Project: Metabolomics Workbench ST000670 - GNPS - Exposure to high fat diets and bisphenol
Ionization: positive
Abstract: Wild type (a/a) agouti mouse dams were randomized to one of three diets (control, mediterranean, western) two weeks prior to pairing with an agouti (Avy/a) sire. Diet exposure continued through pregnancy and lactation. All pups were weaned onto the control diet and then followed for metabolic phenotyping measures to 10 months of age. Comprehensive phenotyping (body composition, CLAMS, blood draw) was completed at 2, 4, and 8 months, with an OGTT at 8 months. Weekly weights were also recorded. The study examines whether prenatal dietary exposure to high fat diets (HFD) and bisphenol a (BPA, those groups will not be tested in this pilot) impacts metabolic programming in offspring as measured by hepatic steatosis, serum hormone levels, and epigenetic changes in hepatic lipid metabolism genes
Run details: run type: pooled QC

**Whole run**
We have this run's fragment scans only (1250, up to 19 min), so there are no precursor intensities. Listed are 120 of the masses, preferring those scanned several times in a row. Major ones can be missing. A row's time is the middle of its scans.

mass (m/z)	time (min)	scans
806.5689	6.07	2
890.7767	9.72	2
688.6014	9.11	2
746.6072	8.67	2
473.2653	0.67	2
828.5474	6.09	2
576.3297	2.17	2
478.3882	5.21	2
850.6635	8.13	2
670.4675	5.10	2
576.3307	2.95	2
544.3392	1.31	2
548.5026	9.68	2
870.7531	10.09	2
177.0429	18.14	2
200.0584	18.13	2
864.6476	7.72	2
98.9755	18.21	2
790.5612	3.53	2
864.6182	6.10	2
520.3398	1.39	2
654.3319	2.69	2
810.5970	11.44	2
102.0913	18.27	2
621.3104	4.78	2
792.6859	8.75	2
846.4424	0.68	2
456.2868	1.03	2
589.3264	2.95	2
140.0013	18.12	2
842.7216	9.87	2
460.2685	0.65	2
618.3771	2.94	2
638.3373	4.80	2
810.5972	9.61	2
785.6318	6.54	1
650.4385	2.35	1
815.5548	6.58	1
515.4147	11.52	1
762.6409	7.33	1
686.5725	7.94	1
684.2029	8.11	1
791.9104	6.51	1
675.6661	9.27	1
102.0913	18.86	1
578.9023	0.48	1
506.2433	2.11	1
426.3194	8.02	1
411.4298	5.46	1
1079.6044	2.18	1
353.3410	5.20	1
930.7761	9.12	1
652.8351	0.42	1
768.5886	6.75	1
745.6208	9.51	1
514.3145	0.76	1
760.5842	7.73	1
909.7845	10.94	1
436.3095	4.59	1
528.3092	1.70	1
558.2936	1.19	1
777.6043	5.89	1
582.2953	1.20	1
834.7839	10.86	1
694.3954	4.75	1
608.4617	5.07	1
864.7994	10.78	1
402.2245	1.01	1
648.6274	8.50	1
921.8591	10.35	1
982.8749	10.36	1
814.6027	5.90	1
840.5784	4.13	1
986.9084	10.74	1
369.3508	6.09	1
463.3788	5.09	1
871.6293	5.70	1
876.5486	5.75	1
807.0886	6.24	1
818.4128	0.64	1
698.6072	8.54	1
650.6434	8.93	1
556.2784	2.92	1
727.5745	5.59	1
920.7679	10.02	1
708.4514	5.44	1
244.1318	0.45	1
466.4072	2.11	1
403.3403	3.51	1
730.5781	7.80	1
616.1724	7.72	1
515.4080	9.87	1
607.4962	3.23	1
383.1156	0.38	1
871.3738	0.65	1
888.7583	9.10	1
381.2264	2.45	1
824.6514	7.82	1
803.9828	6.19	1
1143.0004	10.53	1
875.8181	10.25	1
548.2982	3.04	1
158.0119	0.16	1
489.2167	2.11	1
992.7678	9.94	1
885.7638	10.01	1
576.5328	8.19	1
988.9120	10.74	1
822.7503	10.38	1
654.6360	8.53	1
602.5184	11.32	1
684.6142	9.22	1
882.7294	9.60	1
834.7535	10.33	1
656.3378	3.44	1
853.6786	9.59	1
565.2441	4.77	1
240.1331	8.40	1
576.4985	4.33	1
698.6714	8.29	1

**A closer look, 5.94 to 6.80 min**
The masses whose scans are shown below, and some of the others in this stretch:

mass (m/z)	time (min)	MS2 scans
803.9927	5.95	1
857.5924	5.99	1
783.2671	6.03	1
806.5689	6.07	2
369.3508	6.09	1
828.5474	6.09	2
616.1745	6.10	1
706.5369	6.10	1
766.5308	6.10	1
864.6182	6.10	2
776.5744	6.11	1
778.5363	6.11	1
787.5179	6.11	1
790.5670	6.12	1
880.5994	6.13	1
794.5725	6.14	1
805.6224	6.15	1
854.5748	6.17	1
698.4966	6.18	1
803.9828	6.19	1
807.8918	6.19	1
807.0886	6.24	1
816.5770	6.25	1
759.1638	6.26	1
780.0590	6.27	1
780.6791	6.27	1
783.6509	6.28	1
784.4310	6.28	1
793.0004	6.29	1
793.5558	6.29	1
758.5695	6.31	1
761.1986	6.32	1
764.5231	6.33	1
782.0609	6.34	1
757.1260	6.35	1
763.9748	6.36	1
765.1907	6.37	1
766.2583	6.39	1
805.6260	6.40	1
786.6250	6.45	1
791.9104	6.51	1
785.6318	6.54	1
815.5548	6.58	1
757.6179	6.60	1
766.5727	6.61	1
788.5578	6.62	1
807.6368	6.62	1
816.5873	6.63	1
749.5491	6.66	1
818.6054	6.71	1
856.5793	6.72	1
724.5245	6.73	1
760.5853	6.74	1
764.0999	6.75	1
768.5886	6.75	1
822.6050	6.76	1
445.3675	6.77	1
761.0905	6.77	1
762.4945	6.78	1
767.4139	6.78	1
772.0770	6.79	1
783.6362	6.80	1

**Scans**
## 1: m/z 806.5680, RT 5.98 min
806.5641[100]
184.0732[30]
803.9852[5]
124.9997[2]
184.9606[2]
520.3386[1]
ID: PC 38:6, C46H80NO8P, [M+H]+; phosphatidylcholine by its class-specific fragments.
Peak formulas, by exact mass:
  806.5641 = precursor
  184.0732 = C5H15NO4P+
  124.9997 = C2H6O4P+

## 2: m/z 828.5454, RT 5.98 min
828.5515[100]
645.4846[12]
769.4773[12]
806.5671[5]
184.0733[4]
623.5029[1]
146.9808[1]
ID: C46H80NNaO8P+; most likely C46H80NO8P as [M+Na]+. No structure assigned. Likely class: Glycerophospholipids.
Peak formulas, by exact mass:
  828.5515 = precursor
  769.4773 = C43H71NaO8P+ (loss of C3H9N)
  146.9808 = C2H5NaO4P+

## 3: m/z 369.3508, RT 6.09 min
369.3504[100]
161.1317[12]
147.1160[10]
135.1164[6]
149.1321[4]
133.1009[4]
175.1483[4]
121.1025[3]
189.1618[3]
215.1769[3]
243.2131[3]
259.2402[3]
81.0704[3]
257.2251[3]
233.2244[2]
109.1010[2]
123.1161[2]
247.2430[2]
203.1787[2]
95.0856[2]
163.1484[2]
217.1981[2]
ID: Ion formula C27H45+; adduct and structure open. Likely class: Steroids and steroid derivatives. May be an in-source fragment.
Peak formulas, by exact mass:
  369.3504 = precursor
  257.2251 = C19H29+ (loss of C8H16)
  247.2430 = C18H31+ (loss of C9H14)
  203.1787 = C15H23+ (loss of C12H22)
  175.1483 = C13H19+ (loss of C14H26)
  163.1484 = C12H19+
  161.1317 = C12H17+
  149.1321 = C11H17+
  147.1160 = C11H15+
  135.1164 = C10H15+
  133.1009 = C10H13+
  123.1161 = C9H15+
  109.1010 = C8H13+
  95.0856 = C7H11+
  81.0704 = C6H9+

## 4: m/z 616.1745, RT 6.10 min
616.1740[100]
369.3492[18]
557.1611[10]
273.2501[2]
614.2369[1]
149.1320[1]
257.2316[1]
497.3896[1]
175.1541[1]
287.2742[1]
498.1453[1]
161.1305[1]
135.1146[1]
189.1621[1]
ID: Reads as siloxane background ion. A better scan would help confirm this.

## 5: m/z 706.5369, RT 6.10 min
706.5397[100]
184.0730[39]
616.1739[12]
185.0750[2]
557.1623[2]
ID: Lipid: PC 30:0 (C38H76NO8P, [M+H]+).
Peak formulas, by exact mass:
  706.5397 = precursor
  184.0730 = C5H15NO4P+

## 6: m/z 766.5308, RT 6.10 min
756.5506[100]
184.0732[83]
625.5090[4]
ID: Ion formula probably C41H78NNaO8P+.

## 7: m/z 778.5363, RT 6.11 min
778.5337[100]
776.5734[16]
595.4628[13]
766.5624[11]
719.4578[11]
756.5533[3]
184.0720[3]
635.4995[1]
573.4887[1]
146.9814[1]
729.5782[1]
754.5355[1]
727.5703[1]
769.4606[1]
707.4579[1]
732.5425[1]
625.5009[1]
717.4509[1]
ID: Ion formula probably C44H77NO8P+.

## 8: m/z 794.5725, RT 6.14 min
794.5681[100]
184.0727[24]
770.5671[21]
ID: Ion formula probably C45H81NO8P+. A better scan would help confirm this.
Peak formulas, by exact mass:
  794.5681 = precursor
  184.0727 = C5H15NO4P+

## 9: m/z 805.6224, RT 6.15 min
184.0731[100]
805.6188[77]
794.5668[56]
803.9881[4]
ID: C47H86N2O6P+; most likely C47H85N2O6P as [M+H]+. No structure assigned.
Peak formulas, by exact mass:
  805.6188 = precursor
  184.0731 = C5H15NO4P+

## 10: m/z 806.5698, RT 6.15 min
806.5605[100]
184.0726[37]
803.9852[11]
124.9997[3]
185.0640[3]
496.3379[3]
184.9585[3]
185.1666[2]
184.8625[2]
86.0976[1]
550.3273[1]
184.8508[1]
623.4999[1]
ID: phosphatidylcholine; PC 38:6; C46H80NO8P; [M+H]+.
Peak formulas, by exact mass:
  806.5605 = precursor
  496.3379 = C24H51NO7P+
  184.0726 = C5H15NO4P+
  124.9997 = C2H6O4P+

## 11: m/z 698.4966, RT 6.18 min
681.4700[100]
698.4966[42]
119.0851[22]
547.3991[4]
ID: Ion formula probably C42H68NO7+.
Peak formulas, by exact mass:
  698.4966 = precursor
  681.4700 = C42H65O7+ (loss of NH3)
  547.3991 = C33H55O6+ (loss of C9H13NO)
  119.0851 = C9H11+
Possible structures for C42H64O7 [M+NH4]+ (probability):
  CCCCCCCCCCCCCCCCCC(=O)OCC(O)C1OC(c2ccc(C)c(C)c2)OC2COC(c3ccc(C)c(C)c3)OC21 (0.14)
  something else (0.86)

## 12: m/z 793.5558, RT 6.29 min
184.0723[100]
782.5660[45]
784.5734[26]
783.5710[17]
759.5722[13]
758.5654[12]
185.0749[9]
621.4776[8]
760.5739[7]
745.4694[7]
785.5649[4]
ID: Ion formula probably C45H79NO8P+. What was isolated is the M+1 isotope of that ion.

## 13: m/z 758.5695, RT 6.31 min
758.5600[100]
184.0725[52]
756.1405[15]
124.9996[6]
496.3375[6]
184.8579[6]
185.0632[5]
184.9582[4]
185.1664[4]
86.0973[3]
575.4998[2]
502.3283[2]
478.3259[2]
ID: phosphatidylcholine; PC 34:2; C42H80NO8P; [M+H]+. Sum composition; the individual chains are not resolved.
Peak formulas, by exact mass:
  758.5600 = precursor
  496.3375 = C24H51NO7P+
  184.0725 = C5H15NO4P+
  124.9996 = C2H6O4P+
  86.0973 = C5H12N+

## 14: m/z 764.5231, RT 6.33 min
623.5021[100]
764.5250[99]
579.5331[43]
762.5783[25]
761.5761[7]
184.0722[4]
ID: [M+H]+ of PE 38:6, C43H74NO8P (rule-based lipid annotation).
Peak formulas, by exact mass:
  764.5250 = precursor
  623.5021 = C41H67O4+ (loss of C2H8NO4P)
  579.5331 = C37H71O4+ (loss of C6H4NO4P)

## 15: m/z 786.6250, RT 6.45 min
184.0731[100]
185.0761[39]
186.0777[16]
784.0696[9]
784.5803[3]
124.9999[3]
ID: Ion formula probably C45H87NO7P+.

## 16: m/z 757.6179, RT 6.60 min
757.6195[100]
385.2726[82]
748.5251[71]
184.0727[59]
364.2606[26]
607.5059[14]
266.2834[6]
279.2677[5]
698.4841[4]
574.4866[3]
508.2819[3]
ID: SM 38:2;O2, C43H85N2O6P, [M+H]+; sphingomyelin by its class-specific fragments.
Peak formulas, by exact mass:
  757.6195 = precursor
  364.2606 = C18H39NO4P+
  279.2677 = C19H35O+
  266.2834 = C18H36N+
  184.0727 = C5H15NO4P+

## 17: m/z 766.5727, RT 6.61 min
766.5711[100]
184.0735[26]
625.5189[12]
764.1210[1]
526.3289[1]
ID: Level 3: PC O-36:5 | C44H80NO7P | [M+H]+.
Peak formulas, by exact mass:
  766.5711 = precursor
  184.0735 = C5H15NO4P+

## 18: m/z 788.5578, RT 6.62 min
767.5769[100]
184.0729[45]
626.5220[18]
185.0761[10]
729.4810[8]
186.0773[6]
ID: Ion formula C44H80NNaO7P+; adduct and structure open. Another ion of the same compound would help confirm this.

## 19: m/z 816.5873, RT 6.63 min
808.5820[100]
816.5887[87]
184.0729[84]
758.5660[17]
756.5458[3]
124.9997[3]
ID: [M+H]+ of PC O-40:8, C48H82NO7P (rule-based lipid annotation). Only the total of carbons and double bonds is known.
Peak formulas, by exact mass:
  816.5887 = precursor
  184.0729 = C5H15NO4P+

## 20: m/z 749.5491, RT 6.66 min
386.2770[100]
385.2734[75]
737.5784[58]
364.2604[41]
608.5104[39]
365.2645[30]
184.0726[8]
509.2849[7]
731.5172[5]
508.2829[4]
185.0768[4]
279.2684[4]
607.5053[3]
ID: Ion formula probably C44H78O7P+. Another ion of the same compound would help confirm this.

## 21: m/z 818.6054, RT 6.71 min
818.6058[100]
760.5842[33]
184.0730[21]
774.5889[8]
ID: ether phosphatidylcholine; PC O-40:7; C48H84NO7P; [M+H]+.
Peak formulas, by exact mass:
  818.6058 = precursor
  774.5889 = C47H83O6P+•
  184.0730 = C5H15NO4P+

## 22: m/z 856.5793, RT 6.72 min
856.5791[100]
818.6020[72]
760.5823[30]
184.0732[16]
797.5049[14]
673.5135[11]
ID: Ion formula probably C48H84NNaO8P+. A better scan would help confirm this.

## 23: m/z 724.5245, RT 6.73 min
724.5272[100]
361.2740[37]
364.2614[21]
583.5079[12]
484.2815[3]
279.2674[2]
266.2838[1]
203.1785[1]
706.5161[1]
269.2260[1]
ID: A weak lead: PE O-36:5, C41H74NO7P, [M+H]+.
Peak formulas, by exact mass:
  724.5272 = precursor
  583.5079 = C39H67O3+ (loss of C2H8NO4P)
  484.2815 = C25H43NO6P+
  361.2740 = C23H37O3+
  279.2674 = C19H35O+

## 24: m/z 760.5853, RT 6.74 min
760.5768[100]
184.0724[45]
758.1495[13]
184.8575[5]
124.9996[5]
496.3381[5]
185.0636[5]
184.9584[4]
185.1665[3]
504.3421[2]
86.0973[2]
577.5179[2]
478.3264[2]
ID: Fragments are those of a phosphatidylcholine. Mass fits PC 34:1, C42H82NO8P, as [M+H]+.
Peak formulas, by exact mass:
  760.5768 = precursor
  577.5179 = C37H69O4+ (loss of C5H14NO4P)
  504.3421 = C26H51NO6P+
  496.3381 = C24H51NO7P+
  184.0724 = C5H15NO4P+
  124.9996 = C2H6O4P+
  86.0973 = C5H12N+

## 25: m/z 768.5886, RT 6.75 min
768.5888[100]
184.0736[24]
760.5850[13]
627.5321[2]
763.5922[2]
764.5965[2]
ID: ether phosphatidylcholine; PC O-36:4; C44H82NO7P; [M+H]+.
Peak formulas, by exact mass:
  768.5888 = precursor
  627.5321 = C41H71O4+
  184.0736 = C5H15NO4P+

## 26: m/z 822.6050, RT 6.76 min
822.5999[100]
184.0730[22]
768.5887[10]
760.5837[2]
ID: C47H85NO8P+; most likely C47H84NO8P as [M+H]+. No structure assigned. Likely class: Glycerophospholipids.
Peak formulas, by exact mass:
  822.5999 = precursor
  768.5887 = C44H83NO7P+ (loss of C3H2O)
  184.0730 = C5H15NO4P+

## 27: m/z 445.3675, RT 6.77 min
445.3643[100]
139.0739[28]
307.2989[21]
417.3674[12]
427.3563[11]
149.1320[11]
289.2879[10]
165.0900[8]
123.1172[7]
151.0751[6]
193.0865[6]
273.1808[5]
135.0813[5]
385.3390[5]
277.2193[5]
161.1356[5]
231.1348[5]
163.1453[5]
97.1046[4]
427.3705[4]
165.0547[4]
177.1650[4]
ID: Neutral losses: H2O to 427.3563. Small ions: 149.1320 C11H17+, 123.1172 C9H15+.

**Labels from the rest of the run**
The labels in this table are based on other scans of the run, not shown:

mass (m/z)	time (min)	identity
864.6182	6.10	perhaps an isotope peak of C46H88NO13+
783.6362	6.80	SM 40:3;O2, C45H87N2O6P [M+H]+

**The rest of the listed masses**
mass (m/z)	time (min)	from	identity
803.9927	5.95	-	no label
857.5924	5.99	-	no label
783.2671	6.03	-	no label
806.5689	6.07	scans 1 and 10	PC 38:6, C46H80NO8P [M+H]+
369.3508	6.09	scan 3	C27H45+
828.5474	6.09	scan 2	probably C46H80NO8P [M+Na]+
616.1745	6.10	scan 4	probably a siloxane background ion
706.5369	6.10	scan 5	PC 30:0, C38H76NO8P [M+H]+
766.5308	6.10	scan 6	tentatively C41H78NNaO8P+
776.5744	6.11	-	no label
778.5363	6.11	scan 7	tentatively C44H77NO8P+
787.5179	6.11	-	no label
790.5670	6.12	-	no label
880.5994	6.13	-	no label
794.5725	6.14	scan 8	tentatively C45H81NO8P+
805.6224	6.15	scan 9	probably C47H85N2O6P [M+H]+
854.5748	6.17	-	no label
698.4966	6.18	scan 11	tentatively C42H68NO7+
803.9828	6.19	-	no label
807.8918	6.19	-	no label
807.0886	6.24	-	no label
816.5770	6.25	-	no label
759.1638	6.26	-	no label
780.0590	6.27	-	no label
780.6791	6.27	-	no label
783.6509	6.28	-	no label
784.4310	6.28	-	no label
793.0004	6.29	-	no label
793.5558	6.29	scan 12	perhaps an isotope peak of C45H79NO8P+
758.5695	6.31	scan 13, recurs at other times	PC 34:2, C42H80NO8P [M+H]+ (perhaps background, or a peak's tail)
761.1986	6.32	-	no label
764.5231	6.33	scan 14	PE 38:6, C43H74NO8P [M+H]+
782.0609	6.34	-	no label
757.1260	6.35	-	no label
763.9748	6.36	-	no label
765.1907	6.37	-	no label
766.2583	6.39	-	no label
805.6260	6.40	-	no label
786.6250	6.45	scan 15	perhaps an isotope peak of C45H87NO7P+
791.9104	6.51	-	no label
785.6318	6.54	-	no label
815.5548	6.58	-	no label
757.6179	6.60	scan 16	SM 38:2;O2, C43H85N2O6P [M+H]+
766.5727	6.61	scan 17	PC O-36:5, C44H80NO7P [M+H]+
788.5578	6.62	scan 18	probably C44H80NNaO7P+
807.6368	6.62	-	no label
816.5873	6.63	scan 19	PC O-40:8, C48H82NO7P [M+H]+
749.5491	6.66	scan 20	tentatively C44H78O7P+
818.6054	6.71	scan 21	PC O-40:7, C48H84NO7P [M+H]+
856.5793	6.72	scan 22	tentatively C48H84NNaO8P+
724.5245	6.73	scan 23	tentatively PE O-36:5, C41H74NO7P [M+H]+
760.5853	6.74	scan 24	PC 34:1, C42H82NO8P [M+H]+
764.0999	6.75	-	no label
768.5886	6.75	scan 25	PC O-36:4, C44H82NO7P [M+H]+
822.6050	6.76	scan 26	probably C47H84NO8P [M+H]+
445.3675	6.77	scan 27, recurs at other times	no label (perhaps background, or a peak's tail)
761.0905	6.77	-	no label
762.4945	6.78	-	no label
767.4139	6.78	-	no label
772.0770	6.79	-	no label